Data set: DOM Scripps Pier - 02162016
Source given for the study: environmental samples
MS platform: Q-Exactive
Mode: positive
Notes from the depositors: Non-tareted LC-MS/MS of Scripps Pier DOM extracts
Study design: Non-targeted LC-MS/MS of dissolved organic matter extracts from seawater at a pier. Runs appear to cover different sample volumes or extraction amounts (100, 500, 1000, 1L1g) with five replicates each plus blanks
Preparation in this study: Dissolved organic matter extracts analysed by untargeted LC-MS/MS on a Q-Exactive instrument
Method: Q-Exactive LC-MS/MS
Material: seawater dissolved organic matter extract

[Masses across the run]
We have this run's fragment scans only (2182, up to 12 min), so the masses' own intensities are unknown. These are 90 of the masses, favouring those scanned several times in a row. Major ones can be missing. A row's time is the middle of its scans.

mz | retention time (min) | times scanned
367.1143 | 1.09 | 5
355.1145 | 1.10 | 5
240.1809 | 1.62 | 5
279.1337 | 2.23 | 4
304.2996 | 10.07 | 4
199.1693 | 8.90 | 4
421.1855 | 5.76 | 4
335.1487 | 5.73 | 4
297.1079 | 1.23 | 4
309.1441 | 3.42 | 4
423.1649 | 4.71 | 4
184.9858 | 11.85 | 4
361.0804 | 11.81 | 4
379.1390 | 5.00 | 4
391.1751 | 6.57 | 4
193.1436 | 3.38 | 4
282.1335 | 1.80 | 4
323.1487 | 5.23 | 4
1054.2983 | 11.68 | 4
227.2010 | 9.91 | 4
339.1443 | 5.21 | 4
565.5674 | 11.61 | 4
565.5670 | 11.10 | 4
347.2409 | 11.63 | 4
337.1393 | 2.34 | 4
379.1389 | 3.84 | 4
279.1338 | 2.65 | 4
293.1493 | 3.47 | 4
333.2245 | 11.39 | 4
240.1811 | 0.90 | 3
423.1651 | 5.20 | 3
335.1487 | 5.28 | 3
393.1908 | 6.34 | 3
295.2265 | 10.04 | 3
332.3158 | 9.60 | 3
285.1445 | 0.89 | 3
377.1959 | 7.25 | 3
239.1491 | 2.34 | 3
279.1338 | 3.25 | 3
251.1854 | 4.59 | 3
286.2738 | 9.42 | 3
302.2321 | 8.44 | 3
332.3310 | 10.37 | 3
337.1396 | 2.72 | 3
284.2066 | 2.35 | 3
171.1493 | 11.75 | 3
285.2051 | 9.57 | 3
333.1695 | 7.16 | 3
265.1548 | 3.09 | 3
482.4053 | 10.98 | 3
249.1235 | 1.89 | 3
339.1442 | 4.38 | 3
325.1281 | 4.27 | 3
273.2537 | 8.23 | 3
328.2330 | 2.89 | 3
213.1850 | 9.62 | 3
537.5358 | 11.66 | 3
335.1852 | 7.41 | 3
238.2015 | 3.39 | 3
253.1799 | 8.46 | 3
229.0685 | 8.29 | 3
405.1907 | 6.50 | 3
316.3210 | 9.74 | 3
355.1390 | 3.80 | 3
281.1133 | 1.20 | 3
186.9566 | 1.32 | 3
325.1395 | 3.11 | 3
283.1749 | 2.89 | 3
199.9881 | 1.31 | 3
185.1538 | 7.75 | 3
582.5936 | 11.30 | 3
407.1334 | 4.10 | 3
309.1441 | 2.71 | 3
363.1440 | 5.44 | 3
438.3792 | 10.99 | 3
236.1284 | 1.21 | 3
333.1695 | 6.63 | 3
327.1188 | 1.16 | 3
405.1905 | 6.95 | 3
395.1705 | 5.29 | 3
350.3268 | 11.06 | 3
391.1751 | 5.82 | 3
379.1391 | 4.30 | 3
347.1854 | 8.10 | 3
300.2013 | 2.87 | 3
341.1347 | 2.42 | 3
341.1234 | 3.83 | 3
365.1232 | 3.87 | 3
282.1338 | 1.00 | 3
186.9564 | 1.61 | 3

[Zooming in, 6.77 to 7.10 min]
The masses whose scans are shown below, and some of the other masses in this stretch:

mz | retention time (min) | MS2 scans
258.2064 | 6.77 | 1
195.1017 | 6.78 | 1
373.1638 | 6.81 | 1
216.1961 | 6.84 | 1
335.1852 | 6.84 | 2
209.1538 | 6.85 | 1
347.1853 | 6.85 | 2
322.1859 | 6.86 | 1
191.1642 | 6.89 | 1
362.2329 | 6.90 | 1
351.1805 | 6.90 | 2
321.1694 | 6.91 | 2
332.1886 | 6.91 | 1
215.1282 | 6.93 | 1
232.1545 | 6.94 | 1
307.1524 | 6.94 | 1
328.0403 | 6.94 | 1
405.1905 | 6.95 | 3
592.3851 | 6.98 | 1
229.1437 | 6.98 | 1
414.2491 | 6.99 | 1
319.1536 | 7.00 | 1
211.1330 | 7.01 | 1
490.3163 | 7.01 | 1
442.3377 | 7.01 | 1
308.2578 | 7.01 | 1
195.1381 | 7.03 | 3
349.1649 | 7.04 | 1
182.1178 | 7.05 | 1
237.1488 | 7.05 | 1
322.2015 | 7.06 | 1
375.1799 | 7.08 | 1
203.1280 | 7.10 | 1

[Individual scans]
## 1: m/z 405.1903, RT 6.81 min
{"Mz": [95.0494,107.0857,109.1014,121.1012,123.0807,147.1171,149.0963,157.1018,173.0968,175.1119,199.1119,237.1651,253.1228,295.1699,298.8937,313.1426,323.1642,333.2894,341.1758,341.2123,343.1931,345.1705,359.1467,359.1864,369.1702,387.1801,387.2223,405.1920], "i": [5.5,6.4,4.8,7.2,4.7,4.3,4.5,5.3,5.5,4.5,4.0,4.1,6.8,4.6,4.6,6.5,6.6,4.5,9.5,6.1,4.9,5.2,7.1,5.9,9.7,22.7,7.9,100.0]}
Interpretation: C22H29O7+; most likely C22H28O7 as [M+H]+. No structure assigned.
Peak assignments: m/z 95.0494 C6H7O+; m/z 107.0857 C8H11+; m/z 109.1014 C8H13+; m/z 121.1012 C9H13+; m/z 123.0807 C8H11O+; m/z 147.1171 C11H15+; m/z 149.0963 C10H13O+; m/z 157.1018 C12H13+; m/z 173.0968 C12H13O+; m/z 175.1119 C12H15O+; m/z 199.1119 C14H15O+; m/z 237.1651 C18H21+ loss of C4H8O7; m/z 253.1228 C17H17O2+ loss of C5H12O5; m/z 295.1699 C20H23O2+ loss of C2H6O5; m/z 323.1642 C21H23O3+; m/z 341.1758 C21H25O4+ loss of CH2O2 + H2O; m/z 345.1705 C20H25O5+ loss of C2H4O2; m/z 359.1864 C21H27O5+ loss of CH2O2; m/z 369.1702 C22H25O5+ loss of 2 H2O; m/z 387.1801 C22H27O6+ loss of H2O; m/z 405.1920 precursor

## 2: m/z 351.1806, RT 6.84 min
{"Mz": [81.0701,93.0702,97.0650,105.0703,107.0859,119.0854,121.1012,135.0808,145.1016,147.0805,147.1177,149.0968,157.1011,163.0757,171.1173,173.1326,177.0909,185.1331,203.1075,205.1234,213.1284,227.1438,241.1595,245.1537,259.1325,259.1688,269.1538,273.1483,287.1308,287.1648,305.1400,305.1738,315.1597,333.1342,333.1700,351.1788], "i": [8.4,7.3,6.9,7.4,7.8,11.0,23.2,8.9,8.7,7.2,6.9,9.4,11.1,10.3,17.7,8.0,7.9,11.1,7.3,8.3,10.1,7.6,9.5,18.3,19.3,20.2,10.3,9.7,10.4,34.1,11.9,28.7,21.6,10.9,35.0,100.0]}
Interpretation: C19H27O6+; most likely C19H26O6 as [M+H]+. No structure assigned.
Peak assignments: m/z 81.0701 C6H9+; m/z 93.0702 C7H9+; m/z 97.0650 C6H9O+; m/z 105.0703 C8H9+; m/z 107.0859 C8H11+; m/z 119.0854 C9H11+; m/z 121.1012 C9H13+; m/z 135.0808 C9H11O+; m/z 145.1016 C11H13+; m/z 147.0805 C10H11O+; m/z 147.1177 C11H15+; m/z 149.0968 C10H13O+; m/z 157.1011 C12H13+ loss of C7H14O6; m/z 163.0757 C10H11O2+ loss of C9H16O4; m/z 171.1173 C13H15+ loss of C6H12O6; m/z 173.1326 C13H17+ loss of C6H10O6; m/z 177.0909 C11H13O2+ loss of C8H14O4; m/z 185.1331 C14H17+ loss of C5H10O6; m/z 203.1075 C13H15O2+ loss of C6H12O4; m/z 205.1234 C13H17O2+ loss of C6H10O4; m/z 213.1284 C15H17O+ loss of C4H10O5; m/z 227.1438 C16H19O+ loss of C3H8O5; m/z 241.1595 C17H21O+ loss of C2H6O5; m/z 245.1537 C16H21O2+ loss of C3H6O4; m/z 259.1325 C16H19O3+ loss of C3H8O3; m/z 259.1688 C17H23O2+ loss of C2H4O4; m/z 269.1538 C18H21O2+; m/z 273.1483 C17H21O3+ loss of C2H6O3; m/z 287.1648 C18H23O3+ loss of CH2O2 + H2O; m/z 305.1400 C17H21O5+ loss of C2H6O; m/z 315.1597 C19H23O4+ loss of 2 H2O; m/z 333.1700 C19H25O5+ loss of H2O; m/z 351.1788 precursor

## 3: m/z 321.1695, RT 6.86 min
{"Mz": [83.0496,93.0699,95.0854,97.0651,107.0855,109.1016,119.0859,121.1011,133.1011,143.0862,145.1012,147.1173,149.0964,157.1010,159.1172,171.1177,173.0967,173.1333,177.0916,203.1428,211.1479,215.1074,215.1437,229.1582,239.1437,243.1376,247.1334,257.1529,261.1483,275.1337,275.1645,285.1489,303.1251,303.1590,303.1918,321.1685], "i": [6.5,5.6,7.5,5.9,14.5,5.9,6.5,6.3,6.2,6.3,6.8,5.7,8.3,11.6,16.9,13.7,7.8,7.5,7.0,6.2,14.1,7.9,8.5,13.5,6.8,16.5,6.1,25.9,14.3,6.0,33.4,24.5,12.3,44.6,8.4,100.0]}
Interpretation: C18H25O5+; most likely C18H24O5 as [M+H]+. No structure assigned.
Peak assignments: m/z 83.0496 C5H7O+; m/z 93.0699 C7H9+; m/z 95.0854 C7H11+; m/z 97.0651 C6H9O+; m/z 107.0855 C8H11+; m/z 109.1016 C8H13+; m/z 119.0859 C9H11+; m/z 121.1011 C9H13+; m/z 133.1011 C10H13+ loss of C8H12O5; m/z 143.0862 C11H11+ loss of C7H14O5; m/z 145.1012 C11H13+ loss of C7H12O5; m/z 147.1173 C11H15+ loss of C7H10O5; m/z 149.0964 C10H13O+ loss of C8H12O4; m/z 157.1010 C12H13+ loss of C6H12O5; m/z 159.1172 C12H15+ loss of C6H10O5; m/z 171.1177 C13H15+ loss of C5H10O5; m/z 173.0967 C12H13O+ loss of C6H12O4; m/z 173.1333 C13H17+ loss of C5H8O5; m/z 177.0916 C11H13O2+ loss of C7H12O3; m/z 203.1428 C14H19O+ loss of C4H6O4; m/z 211.1479 C16H19+ loss of C2H6O5; m/z 215.1074 C14H15O2+ loss of C4H10O3; m/z 215.1437 C15H19O+ loss of C3H6O4; m/z 229.1582 C16H21O+ loss of C2H4O4; m/z 239.1437 C17H19O+; m/z 243.1376 C16H19O2+ loss of C2H6O3; m/z 247.1334 C15H19O3+ loss of C3H6O2; m/z 261.1483 C16H21O3+ loss of C2H4O2; m/z 275.1645 C17H23O3+ loss of CH2O2; m/z 285.1489 C18H21O3+ loss of 2 H2O; m/z 303.1590 C18H23O4+ loss of H2O; m/z 321.1685 precursor

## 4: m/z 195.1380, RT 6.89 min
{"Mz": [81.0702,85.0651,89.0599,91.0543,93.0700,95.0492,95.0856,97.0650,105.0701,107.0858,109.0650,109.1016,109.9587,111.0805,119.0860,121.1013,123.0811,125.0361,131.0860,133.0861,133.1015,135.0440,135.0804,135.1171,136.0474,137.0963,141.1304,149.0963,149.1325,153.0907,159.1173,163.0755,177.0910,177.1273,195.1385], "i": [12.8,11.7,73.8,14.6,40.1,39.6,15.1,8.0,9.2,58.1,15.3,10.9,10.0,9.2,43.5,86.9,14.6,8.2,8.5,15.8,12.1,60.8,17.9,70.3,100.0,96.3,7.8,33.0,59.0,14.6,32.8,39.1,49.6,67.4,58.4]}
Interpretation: Ion formula C12H19O2+; adduct and structure open.
Peak assignments: m/z 81.0702 C6H9+ loss of C6H10O2; m/z 85.0651 C5H9O+ loss of C7H10O; m/z 91.0543 C7H7+ loss of C5H12O2; m/z 93.0700 C7H9+ loss of C5H10O2; m/z 95.0492 C6H7O+ loss of C6H12O; m/z 95.0856 C7H11+ loss of C5H8O2; m/z 97.0650 C6H9O+ loss of C6H10O; m/z 105.0701 C8H9+ loss of C4H10O2; m/z 107.0858 C8H11+ loss of C4H8O2; m/z 109.0650 C7H9O+ loss of C5H10O; m/z 109.1016 C8H13+ loss of C4H6O2; m/z 111.0805 C7H11O+ loss of C5H8O; m/z 119.0860 C9H11+ loss of C3H8O2; m/z 121.1013 C9H13+ loss of C3H6O2; m/z 123.0811 C8H11O+ loss of C4H8O; m/z 131.0860 C10H11+; m/z 133.1015 C10H13+ loss of C2H6O2; m/z 135.0804 C9H11O+ loss of C3H8O; m/z 135.1171 C10H15+ loss of C2H4O2; m/z 137.0963 C9H13O+ loss of C3H6O; m/z 149.0963 C10H13O+ loss of C2H6O; m/z 149.1325 C11H17+ loss of CH2O2; m/z 153.0907 C9H13O2+ loss of C3H6; m/z 159.1173 C12H15+ loss of 2 H2O; m/z 177.1273 C12H17O+ loss of H2O; m/z 195.1385 precursor

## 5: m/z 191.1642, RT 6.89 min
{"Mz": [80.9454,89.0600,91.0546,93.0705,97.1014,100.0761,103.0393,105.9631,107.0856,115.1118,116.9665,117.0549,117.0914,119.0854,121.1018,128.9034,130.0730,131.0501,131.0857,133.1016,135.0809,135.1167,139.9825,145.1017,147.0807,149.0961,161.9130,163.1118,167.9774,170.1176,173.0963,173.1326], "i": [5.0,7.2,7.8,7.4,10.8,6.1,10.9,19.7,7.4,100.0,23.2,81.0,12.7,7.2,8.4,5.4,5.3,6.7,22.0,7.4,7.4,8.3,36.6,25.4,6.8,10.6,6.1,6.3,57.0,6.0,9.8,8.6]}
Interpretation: C10H23O3+; most likely C10H22O3 as [M+H]+. No structure assigned. Some main peaks are unassigned, so the spectrum may be mixed.

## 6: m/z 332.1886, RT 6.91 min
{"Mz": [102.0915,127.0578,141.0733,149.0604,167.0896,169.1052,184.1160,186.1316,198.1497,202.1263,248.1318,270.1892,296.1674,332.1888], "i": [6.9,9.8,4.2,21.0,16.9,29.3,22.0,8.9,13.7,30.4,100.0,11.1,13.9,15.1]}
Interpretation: C16H30NO4S+; most likely C16H29NO4S as [M+H]+. No structure assigned.
Peak assignments: m/z 102.0915 C5H12NO+; m/z 127.0578 C7H11S+; m/z 141.0733 C8H13S+ loss of C8H17NO4; m/z 149.0604 C9H9O2+; m/z 167.0896 C10H15S+ loss of C6H15NO4; m/z 169.1052 C10H17S+ loss of C6H13NO4; m/z 184.1160 C10H18NS+ loss of C6H12O4; m/z 186.1316 C10H20NS+ loss of C6H10O4; m/z 198.1497 C11H20NO2+ loss of C5H10O2S; m/z 202.1263 C10H20NOS+ loss of C6H10O3; m/z 248.1318 C11H22NO3S+ loss of C5H8O; m/z 270.1892 C15H28NOS+ loss of CH2O3; m/z 296.1674 C16H26NO2S+ loss of 2 H2O; m/z 332.1888 precursor

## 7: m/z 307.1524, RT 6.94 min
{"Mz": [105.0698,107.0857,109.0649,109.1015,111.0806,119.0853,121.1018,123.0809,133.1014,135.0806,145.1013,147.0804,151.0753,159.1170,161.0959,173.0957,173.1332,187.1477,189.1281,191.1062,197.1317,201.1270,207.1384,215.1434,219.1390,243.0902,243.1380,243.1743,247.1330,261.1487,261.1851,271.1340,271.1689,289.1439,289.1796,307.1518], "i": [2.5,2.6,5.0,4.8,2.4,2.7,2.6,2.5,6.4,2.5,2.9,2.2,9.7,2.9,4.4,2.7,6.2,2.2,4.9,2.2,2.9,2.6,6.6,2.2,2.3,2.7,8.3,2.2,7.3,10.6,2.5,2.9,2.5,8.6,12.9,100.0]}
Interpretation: By mass alone: 159.1170 C12H15+, 145.1013 C11H13+, 135.0806 C9H11O+, 133.1014 C10H13+, 123.0809 C8H11O+, 121.1018 C9H13+, 119.0853 C9H11+, 111.0806 C7H11O+, 109.1015 C8H13+, 109.0649 C7H9O+, 107.0857 C8H11+, 105.0698 C8H9+. No formula scored well. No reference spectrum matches.

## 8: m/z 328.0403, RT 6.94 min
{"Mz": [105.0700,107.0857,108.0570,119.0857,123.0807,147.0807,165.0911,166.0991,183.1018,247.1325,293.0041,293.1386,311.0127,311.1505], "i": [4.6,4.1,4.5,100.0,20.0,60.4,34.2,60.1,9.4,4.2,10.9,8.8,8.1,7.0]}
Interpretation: Mass differences fit H2O + NH3 to 293.0041. By mass alone: 123.0807 C8H11O+, 119.0857 C9H11+. Formula candidates: C14H15ClNO4S+, score 0.13. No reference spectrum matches.

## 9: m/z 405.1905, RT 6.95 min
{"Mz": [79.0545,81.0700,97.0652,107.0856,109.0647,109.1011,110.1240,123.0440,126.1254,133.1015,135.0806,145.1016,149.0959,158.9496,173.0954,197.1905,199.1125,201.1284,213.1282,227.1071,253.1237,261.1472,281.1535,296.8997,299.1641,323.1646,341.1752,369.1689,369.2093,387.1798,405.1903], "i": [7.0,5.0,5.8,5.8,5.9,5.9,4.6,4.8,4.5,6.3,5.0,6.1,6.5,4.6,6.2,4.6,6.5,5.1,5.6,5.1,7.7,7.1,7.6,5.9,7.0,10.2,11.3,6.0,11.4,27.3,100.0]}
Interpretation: C22H29O7+; most likely C22H28O7 as [M+H]+. No structure assigned.
Peak assignments: m/z 79.0545 C6H7+; m/z 81.0700 C6H9+; m/z 97.0652 C6H9O+; m/z 107.0856 C8H11+; m/z 109.0647 C7H9O+; m/z 109.1011 C8H13+; m/z 123.0440 C7H7O2+; m/z 133.1015 C10H13+; m/z 135.0806 C9H11O+; m/z 145.1016 C11H13+; m/z 149.0959 C10H13O+; m/z 173.0954 C12H13O+; m/z 199.1125 C14H15O+; m/z 201.1284 C14H17O+; m/z 213.1282 C15H17O+ loss of C7H12O6; m/z 227.1071 C15H15O2+ loss of C7H14O5; m/z 253.1237 C17H17O2+ loss of C5H12O5; m/z 281.1535 C19H21O2+ loss of C3H8O5; m/z 299.1641 C19H23O3+ loss of C3H6O4; m/z 323.1646 C21H23O3+; m/z 341.1752 C21H25O4+ loss of CH2O2 + H2O; m/z 369.1689 C22H25O5+ loss of 2 H2O; m/z 387.1798 C22H27O6+ loss of H2O; m/z 405.1903 precursor

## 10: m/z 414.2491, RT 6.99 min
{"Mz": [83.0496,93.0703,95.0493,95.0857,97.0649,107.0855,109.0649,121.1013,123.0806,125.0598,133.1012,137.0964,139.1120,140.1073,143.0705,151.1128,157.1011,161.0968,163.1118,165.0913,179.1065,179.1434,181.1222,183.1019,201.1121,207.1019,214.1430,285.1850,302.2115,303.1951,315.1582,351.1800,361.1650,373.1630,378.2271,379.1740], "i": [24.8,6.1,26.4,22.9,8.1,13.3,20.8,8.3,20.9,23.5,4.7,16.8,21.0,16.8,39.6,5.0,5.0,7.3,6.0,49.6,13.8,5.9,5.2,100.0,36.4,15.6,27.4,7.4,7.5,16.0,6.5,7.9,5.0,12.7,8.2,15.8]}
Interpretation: C21H36NO7+; most likely C21H35NO7 as [M+H]+. No structure assigned.
Peak assignments: m/z 83.0496 C5H7O+; m/z 93.0703 C7H9+; m/z 95.0493 C6H7O+; m/z 95.0857 C7H11+; m/z 97.0649 C6H9O+; m/z 107.0855 C8H11+; m/z 109.0649 C7H9O+; m/z 121.1013 C9H13+; m/z 123.0806 C8H11O+; m/z 125.0598 C7H9O2+; m/z 133.1012 C10H13+; m/z 137.0964 C9H13O+; m/z 139.1120 C9H15O+; m/z 140.1073 C8H14NO+; m/z 143.0705 C7H11O3+; m/z 151.1128 C10H15O+; m/z 157.1011 C12H13+; m/z 161.0968 C11H13O+; m/z 163.1118 C11H15O+; m/z 165.0913 C10H13O2+; m/z 179.1065 C11H15O2+; m/z 179.1434 C12H19O+; m/z 181.1222 C11H17O2+; m/z 183.1019 C10H15O3+; m/z 201.1121 C10H17O4+; m/z 207.1019 C12H15O3+; m/z 285.1850 C19H25O2+; m/z 302.2115 C19H28NO2+; m/z 303.1951 C19H27O3+; m/z 351.1800 C19H27O6+; m/z 378.2271 C21H32NO5+ loss of 2 H2O

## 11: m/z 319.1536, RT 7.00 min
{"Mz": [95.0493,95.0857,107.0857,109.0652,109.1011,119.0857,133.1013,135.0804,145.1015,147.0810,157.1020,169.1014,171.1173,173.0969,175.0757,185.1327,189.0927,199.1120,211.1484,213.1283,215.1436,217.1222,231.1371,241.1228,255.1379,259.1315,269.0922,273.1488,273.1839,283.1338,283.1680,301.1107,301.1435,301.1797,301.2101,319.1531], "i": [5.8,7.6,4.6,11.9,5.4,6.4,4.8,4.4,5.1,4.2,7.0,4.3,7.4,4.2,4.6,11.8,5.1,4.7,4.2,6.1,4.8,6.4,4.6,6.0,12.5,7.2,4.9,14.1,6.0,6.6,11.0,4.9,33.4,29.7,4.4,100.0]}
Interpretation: Ion formula C18H23O5+; adduct and structure open.
Peak assignments: m/z 95.0493 C6H7O+; m/z 95.0857 C7H11+; m/z 107.0857 C8H11+; m/z 109.0652 C7H9O+; m/z 109.1011 C8H13+; m/z 119.0857 C9H11+; m/z 133.1013 C10H13+ loss of C8H10O5; m/z 135.0804 C9H11O+ loss of C9H12O4; m/z 145.1015 C11H13+ loss of C7H10O5; m/z 147.0810 C10H11O+ loss of C8H12O4; m/z 157.1020 C12H13+ loss of C6H10O5; m/z 169.1014 C13H13+ loss of C5H10O5; m/z 171.1173 C13H15+ loss of C5H8O5; m/z 173.0969 C12H13O+ loss of C6H10O4; m/z 175.0757 C11H11O2+ loss of C7H12O3; m/z 185.1327 C14H17+ loss of C4H6O5; m/z 199.1120 C14H15O+ loss of C4H8O4; m/z 211.1484 C16H19+ loss of C2H4O5; m/z 213.1283 C15H17O+ loss of C3H6O4; m/z 215.1436 C15H19O+ loss of C3H4O4; m/z 217.1222 C14H17O2+ loss of C4H6O3; m/z 241.1228 C16H17O2+ loss of C2H6O3; m/z 255.1379 C17H19O2+ loss of CH2O2 + H2O; m/z 273.1488 C17H21O3+ loss of CH2O2; m/z 283.1338 C18H19O3+ loss of 2 H2O; m/z 301.1435 C18H21O4+ loss of H2O; m/z 319.1531 precursor

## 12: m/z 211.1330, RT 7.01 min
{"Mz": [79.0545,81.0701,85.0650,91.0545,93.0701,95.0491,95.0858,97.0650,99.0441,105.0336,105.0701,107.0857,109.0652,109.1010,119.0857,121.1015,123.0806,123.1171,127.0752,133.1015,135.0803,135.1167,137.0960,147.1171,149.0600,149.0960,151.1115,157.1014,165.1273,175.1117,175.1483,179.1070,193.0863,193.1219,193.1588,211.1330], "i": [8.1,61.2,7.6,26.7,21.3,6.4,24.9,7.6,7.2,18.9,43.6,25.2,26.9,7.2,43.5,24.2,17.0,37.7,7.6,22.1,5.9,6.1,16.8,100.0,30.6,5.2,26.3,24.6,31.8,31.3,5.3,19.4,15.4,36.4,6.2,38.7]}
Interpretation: A weak lead: FA 12:2;O2, C12H20O4, [M+H-H2O]+.
Peak assignments: m/z 79.0545 C6H7+ loss of C6H12O3; m/z 81.0701 C6H9+ loss of C6H10O3; m/z 85.0650 C5H9O+ loss of C7H10O2; m/z 91.0545 C7H7+ loss of C5H12O3; m/z 93.0701 C7H9+ loss of C5H10O3; m/z 95.0491 C6H7O+ loss of C6H12O2; m/z 95.0858 C7H11+ loss of C5H8O3; m/z 97.0650 C6H9O+ loss of C6H10O2; m/z 99.0441 C5H7O2+ loss of C7H12O; m/z 105.0336 C7H5O+; m/z 105.0701 C8H9+ loss of C4H10O3; m/z 107.0857 C8H11+ loss of C4H8O3; m/z 109.0652 C7H9O+ loss of C5H10O2; m/z 109.1010 C8H13+ loss of C4H6O3; m/z 119.0857 C9H11+ loss of C3H8O3; m/z 121.1015 C9H13+ loss of C3H6O3; m/z 123.0806 C8H11O+ loss of C4H8O2; m/z 123.1171 C9H15+ loss of C3H4O3; m/z 127.0752 C7H11O2+ loss of C5H8O; m/z 133.1015 C10H13+ loss of C2H6O3; m/z 135.0803 C9H11O+ loss of C3H8O2; m/z 135.1167 C10H15+ loss of C2H4O3; m/z 137.0960 C9H13O+ loss of C3H6O2; m/z 147.1171 C11H15+ loss of CH2O2 + H2O; m/z 149.0600 C9H9O2+; m/z 149.0960 C10H13O+ loss of C2H6O2; m/z 151.1115 C10H15O+ loss of C2H4O2; m/z 157.1014 C12H13+ loss of 3 H2O; m/z 165.1273 C11H17O+ loss of CH2O2; m/z 175.1117 C12H15O+ loss of 2 H2O; m/z 179.1070 C11H15O2+ loss of CH4O; m/z 193.1219 C12H17O2+ loss of H2O; m/z 211.1330 precursor

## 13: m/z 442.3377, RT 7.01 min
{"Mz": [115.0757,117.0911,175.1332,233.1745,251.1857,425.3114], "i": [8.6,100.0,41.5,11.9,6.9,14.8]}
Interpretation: Likely PPG (7), CC(O)COC(C)COC(C)COC(C)COC(C)COC(C)COC(C)CO (C21H44O8, [M+NH4]+). Class: Organooxygen compounds.
Candidates for C21H44O8 [M+NH4]+, with the chance of each: 76% PPG (7), CC(O)COC(C)COC(C)COC(C)COC(C)COC(C)COC(C)CO; 4% CC(O)COCC(C)OCC(C)OCC(C)OCC(C)OCC(C)OCC(C)O; 20% something else
Peak assignments: m/z 115.0757 C6H11O2+; m/z 117.0911 C6H13O2+; m/z 175.1332 C9H19O3+; m/z 233.1745 C12H25O4+; m/z 251.1857 C12H27O5+ loss of C9H21NO3; m/z 425.3114 C21H45O8+ loss of NH3

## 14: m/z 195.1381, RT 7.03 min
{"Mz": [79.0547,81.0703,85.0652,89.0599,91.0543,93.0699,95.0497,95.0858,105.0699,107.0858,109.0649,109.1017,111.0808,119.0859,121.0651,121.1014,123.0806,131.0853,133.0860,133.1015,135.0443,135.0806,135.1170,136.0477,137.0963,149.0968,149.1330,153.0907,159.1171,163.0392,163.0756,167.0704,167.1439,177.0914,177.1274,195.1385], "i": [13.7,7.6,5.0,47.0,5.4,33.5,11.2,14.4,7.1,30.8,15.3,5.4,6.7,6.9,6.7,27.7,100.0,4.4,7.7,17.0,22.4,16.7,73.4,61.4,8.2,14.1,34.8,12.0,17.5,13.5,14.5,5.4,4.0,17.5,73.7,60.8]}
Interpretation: Ion formula C12H19O2+; adduct and structure open.
Peak assignments: m/z 79.0547 C6H7+ loss of C6H12O2; m/z 81.0703 C6H9+ loss of C6H10O2; m/z 85.0652 C5H9O+ loss of C7H10O; m/z 91.0543 C7H7+ loss of C5H12O2; m/z 93.0699 C7H9+ loss of C5H10O2; m/z 95.0497 C6H7O+ loss of C6H12O; m/z 95.0858 C7H11+ loss of C5H8O2; m/z 105.0699 C8H9+ loss of C4H10O2; m/z 107.0858 C8H11+ loss of C4H8O2; m/z 109.0649 C7H9O+ loss of C5H10O; m/z 109.1017 C8H13+ loss of C4H6O2; m/z 111.0808 C7H11O+ loss of C5H8O; m/z 119.0859 C9H11+ loss of C3H8O2; m/z 121.0651 C8H9O+ loss of C4H10O; m/z 121.1014 C9H13+ loss of C3H6O2; m/z 123.0806 C8H11O+ loss of C4H8O; m/z 131.0853 C10H11+; m/z 133.1015 C10H13+ loss of C2H6O2; m/z 135.0806 C9H11O+ loss of C3H8O; m/z 135.1170 C10H15+ loss of C2H4O2; m/z 137.0963 C9H13O+ loss of C3H6O; m/z 149.0968 C10H13O+ loss of C2H6O; m/z 149.1330 C11H17+ loss of CH2O2; m/z 153.0907 C9H13O2+ loss of C3H6; m/z 159.1171 C12H15+ loss of 2 H2O; m/z 167.1439 C11H19O+ loss of CO; m/z 177.1274 C12H17O+ loss of H2O; m/z 195.1385 precursor

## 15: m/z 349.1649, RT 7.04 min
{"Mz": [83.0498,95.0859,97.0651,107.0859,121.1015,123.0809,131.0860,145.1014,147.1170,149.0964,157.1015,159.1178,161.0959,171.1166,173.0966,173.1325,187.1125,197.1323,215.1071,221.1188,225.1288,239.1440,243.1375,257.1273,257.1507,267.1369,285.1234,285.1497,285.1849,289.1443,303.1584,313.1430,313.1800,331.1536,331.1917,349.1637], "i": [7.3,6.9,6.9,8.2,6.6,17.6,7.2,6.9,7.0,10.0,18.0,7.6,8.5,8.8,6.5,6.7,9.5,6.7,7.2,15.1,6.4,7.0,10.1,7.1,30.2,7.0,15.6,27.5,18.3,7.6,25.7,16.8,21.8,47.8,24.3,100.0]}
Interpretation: C19H25O6+; most likely C19H24O6 as [M+H]+. No structure assigned.
Peak assignments: m/z 83.0498 C5H7O+; m/z 95.0859 C7H11+; m/z 97.0651 C6H9O+; m/z 107.0859 C8H11+; m/z 121.1015 C9H13+; m/z 123.0809 C8H11O+; m/z 131.0860 C10H11+; m/z 145.1014 C11H13+; m/z 147.1170 C11H15+; m/z 149.0964 C10H13O+; m/z 157.1015 C12H13+ loss of C7H12O6; m/z 159.1178 C12H15+ loss of C7H10O6; m/z 161.0959 C11H13O+ loss of C8H12O5; m/z 171.1166 C13H15+ loss of C6H10O6; m/z 173.0966 C12H13O+ loss of C7H12O5; m/z 173.1325 C13H17+ loss of C6H8O6; m/z 187.1125 C13H15O+ loss of C6H10O5; m/z 197.1323 C15H17+ loss of C4H8O6; m/z 215.1071 C14H15O2+ loss of C5H10O4; m/z 225.1288 C16H17O+ loss of C3H8O5; m/z 239.1440 C17H19O+ loss of C2H6O5; m/z 243.1375 C16H19O2+ loss of C3H6O4; m/z 285.1497 C18H21O3+ loss of CH2O2 + H2O; m/z 289.1443 C17H21O4+ loss of C2H4O2; m/z 303.1584 C18H23O4+ loss of CH2O2; m/z 313.1430 C19H21O4+ loss of 2 H2O; m/z 331.1536 C19H23O5+ loss of H2O; m/z 349.1637 precursor

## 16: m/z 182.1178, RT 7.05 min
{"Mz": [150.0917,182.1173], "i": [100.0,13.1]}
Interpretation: C10H16NO2+; most likely C10H15NO2 as [M+H]+. No structure assigned. Class: Pyridines and derivatives.
Peak assignments: m/z 150.0917 C9H12NO+ loss of CH4O; m/z 182.1173 precursor

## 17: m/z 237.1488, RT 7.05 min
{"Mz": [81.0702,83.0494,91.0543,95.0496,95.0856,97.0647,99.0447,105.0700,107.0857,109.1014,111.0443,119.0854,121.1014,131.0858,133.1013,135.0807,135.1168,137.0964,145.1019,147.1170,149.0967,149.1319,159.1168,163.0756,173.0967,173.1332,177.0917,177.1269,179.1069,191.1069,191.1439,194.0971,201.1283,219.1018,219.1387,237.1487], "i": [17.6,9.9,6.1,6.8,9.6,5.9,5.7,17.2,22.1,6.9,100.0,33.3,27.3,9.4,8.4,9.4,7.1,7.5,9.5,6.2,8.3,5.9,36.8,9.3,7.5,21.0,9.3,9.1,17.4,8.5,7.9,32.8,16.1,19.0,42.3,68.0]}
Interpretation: C14H21O3+; most likely C14H20O3 as [M+H]+. No structure assigned.
Peak assignments: m/z 81.0702 C6H9+ loss of C8H12O3; m/z 83.0494 C5H7O+ loss of C9H14O2; m/z 91.0543 C7H7+ loss of C7H14O3; m/z 95.0496 C6H7O+ loss of C8H14O2; m/z 95.0856 C7H11+ loss of C7H10O3; m/z 97.0647 C6H9O+ loss of C8H12O2; m/z 99.0447 C5H7O2+ loss of C9H14O; m/z 105.0700 C8H9+ loss of C6H12O3; m/z 107.0857 C8H11+ loss of C6H10O3; m/z 109.1014 C8H13+ loss of C6H8O3; m/z 111.0443 C6H7O2+ loss of C8H14O; m/z 119.0854 C9H11+ loss of C5H10O3; m/z 121.1014 C9H13+ loss of C5H8O3; m/z 131.0858 C10H11+ loss of C4H10O3; m/z 133.1013 C10H13+ loss of C4H8O3; m/z 135.0807 C9H11O+ loss of C5H10O2; m/z 135.1168 C10H15+ loss of C4H6O3; m/z 137.0964 C9H13O+ loss of C5H8O2; m/z 145.1019 C11H13+ loss of C3H8O3; m/z 147.1170 C11H15+ loss of C3H6O3; m/z 149.0967 C10H13O+ loss of C4H8O2; m/z 149.1319 C11H17+ loss of C3H4O3; m/z 159.1168 C12H15+ loss of C2H6O3; m/z 163.0756 C10H11O2+ loss of C4H10O; m/z 173.0967 C12H13O+; m/z 173.1332 C13H17+ loss of CH2O2 + H2O; m/z 177.0917 C11H13O2+ loss of C3H8O; m/z 177.1269 C12H17O+ loss of C2H4O2; m/z 179.1069 C11H15O2+ loss of C3H6O; m/z 191.1069 C12H15O2+ loss of C2H6O; m/z 191.1439 C13H19O+ loss of CH2O2; m/z 201.1283 C14H17O+ loss of 2 H2O; m/z 219.1387 C14H19O2+ loss of H2O; m/z 237.1487 precursor

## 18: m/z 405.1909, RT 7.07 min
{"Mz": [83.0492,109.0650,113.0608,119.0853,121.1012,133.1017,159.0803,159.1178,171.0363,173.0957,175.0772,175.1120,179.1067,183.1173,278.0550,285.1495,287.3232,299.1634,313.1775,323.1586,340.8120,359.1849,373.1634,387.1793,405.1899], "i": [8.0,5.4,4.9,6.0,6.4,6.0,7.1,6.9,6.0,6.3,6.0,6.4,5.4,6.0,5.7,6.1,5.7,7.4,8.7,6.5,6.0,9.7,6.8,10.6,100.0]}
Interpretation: C22H29O7+; most likely C22H28O7 as [M+H]+. No structure assigned.
Candidates for C22H28O7 [M+H]+, with the chance of each: 26% Scytalidic-acid, CCCCCC1CC2=C(CC(O)(CCCC)CC3=C1C(=O)OC3=O)C(=O)OC2=O; 5% CC1C(=O)OC2CC34C5OC(=O)C3(OC3OC(=O)C(C)C34C(C(C)(C)C)C5C)C21; 69% something else
Peak assignments: m/z 83.0492 C5H7O+; m/z 109.0650 C7H9O+; m/z 113.0608 C6H9O2+; m/z 119.0853 C9H11+; m/z 121.1012 C9H13+; m/z 133.1017 C10H13+; m/z 159.0803 C11H11O+; m/z 159.1178 C12H15+; m/z 173.0957 C12H13O+; m/z 175.1120 C12H15O+; m/z 179.1067 C11H15O2+; m/z 183.1173 C14H15+; m/z 285.1495 C18H21O3+ loss of C4H8O4; m/z 359.1849 C21H27O5+ loss of CH2O2; m/z 405.1899 precursor

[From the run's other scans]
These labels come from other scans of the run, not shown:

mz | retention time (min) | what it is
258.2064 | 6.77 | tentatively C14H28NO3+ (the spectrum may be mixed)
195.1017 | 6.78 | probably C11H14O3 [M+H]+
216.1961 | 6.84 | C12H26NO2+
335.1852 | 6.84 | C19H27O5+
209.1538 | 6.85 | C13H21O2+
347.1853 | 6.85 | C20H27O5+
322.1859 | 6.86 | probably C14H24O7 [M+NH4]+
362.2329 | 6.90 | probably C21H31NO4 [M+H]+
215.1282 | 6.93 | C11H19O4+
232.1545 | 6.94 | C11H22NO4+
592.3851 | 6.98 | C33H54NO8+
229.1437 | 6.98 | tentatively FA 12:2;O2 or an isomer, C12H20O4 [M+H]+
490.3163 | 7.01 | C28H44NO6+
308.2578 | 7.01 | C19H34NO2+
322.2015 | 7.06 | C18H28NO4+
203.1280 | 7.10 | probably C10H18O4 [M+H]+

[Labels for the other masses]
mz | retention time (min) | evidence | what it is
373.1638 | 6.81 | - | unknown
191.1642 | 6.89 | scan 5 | probably C10H22O3 [M+H]+ (the spectrum may be mixed)
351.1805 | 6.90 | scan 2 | probably C19H26O6 [M+H]+
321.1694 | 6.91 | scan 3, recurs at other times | probably C18H24O5 [M+H]+ (perhaps background, or a peak's tail)
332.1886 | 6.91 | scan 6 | probably C16H29NO4S [M+H]+
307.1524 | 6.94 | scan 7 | unknown
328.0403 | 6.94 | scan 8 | unknown
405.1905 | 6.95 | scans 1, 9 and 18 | probably C22H28O7 [M+H]+
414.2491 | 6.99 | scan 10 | probably C21H35NO7 [M+H]+
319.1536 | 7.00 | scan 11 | C18H23O5+
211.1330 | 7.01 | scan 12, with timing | probably [M+H-H2O]+ of the molecule that gives 229.1437 (tentatively FA 12:2;O2 or an isomer)
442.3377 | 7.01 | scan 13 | likely PPG (7), C21H44O8 [M+NH4]+, usually a lab contaminant
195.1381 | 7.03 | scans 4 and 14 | C12H19O2+
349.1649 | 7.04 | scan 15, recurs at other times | probably C19H24O6 [M+H]+ (perhaps background, or a peak's tail)
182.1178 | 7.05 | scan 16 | probably C10H15NO2 [M+H]+
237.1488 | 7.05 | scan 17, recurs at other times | probably C14H20O3 [M+H]+ (perhaps background, or a peak's tail)
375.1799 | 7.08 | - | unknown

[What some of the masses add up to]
- At 6.98 min, 2 masses probably come from one molecule, tentatively FA 12:2;O2 or an isomer (C12H20O4): 229.1437 [M+H]+ and 211.1330 [M+H-H2O]+.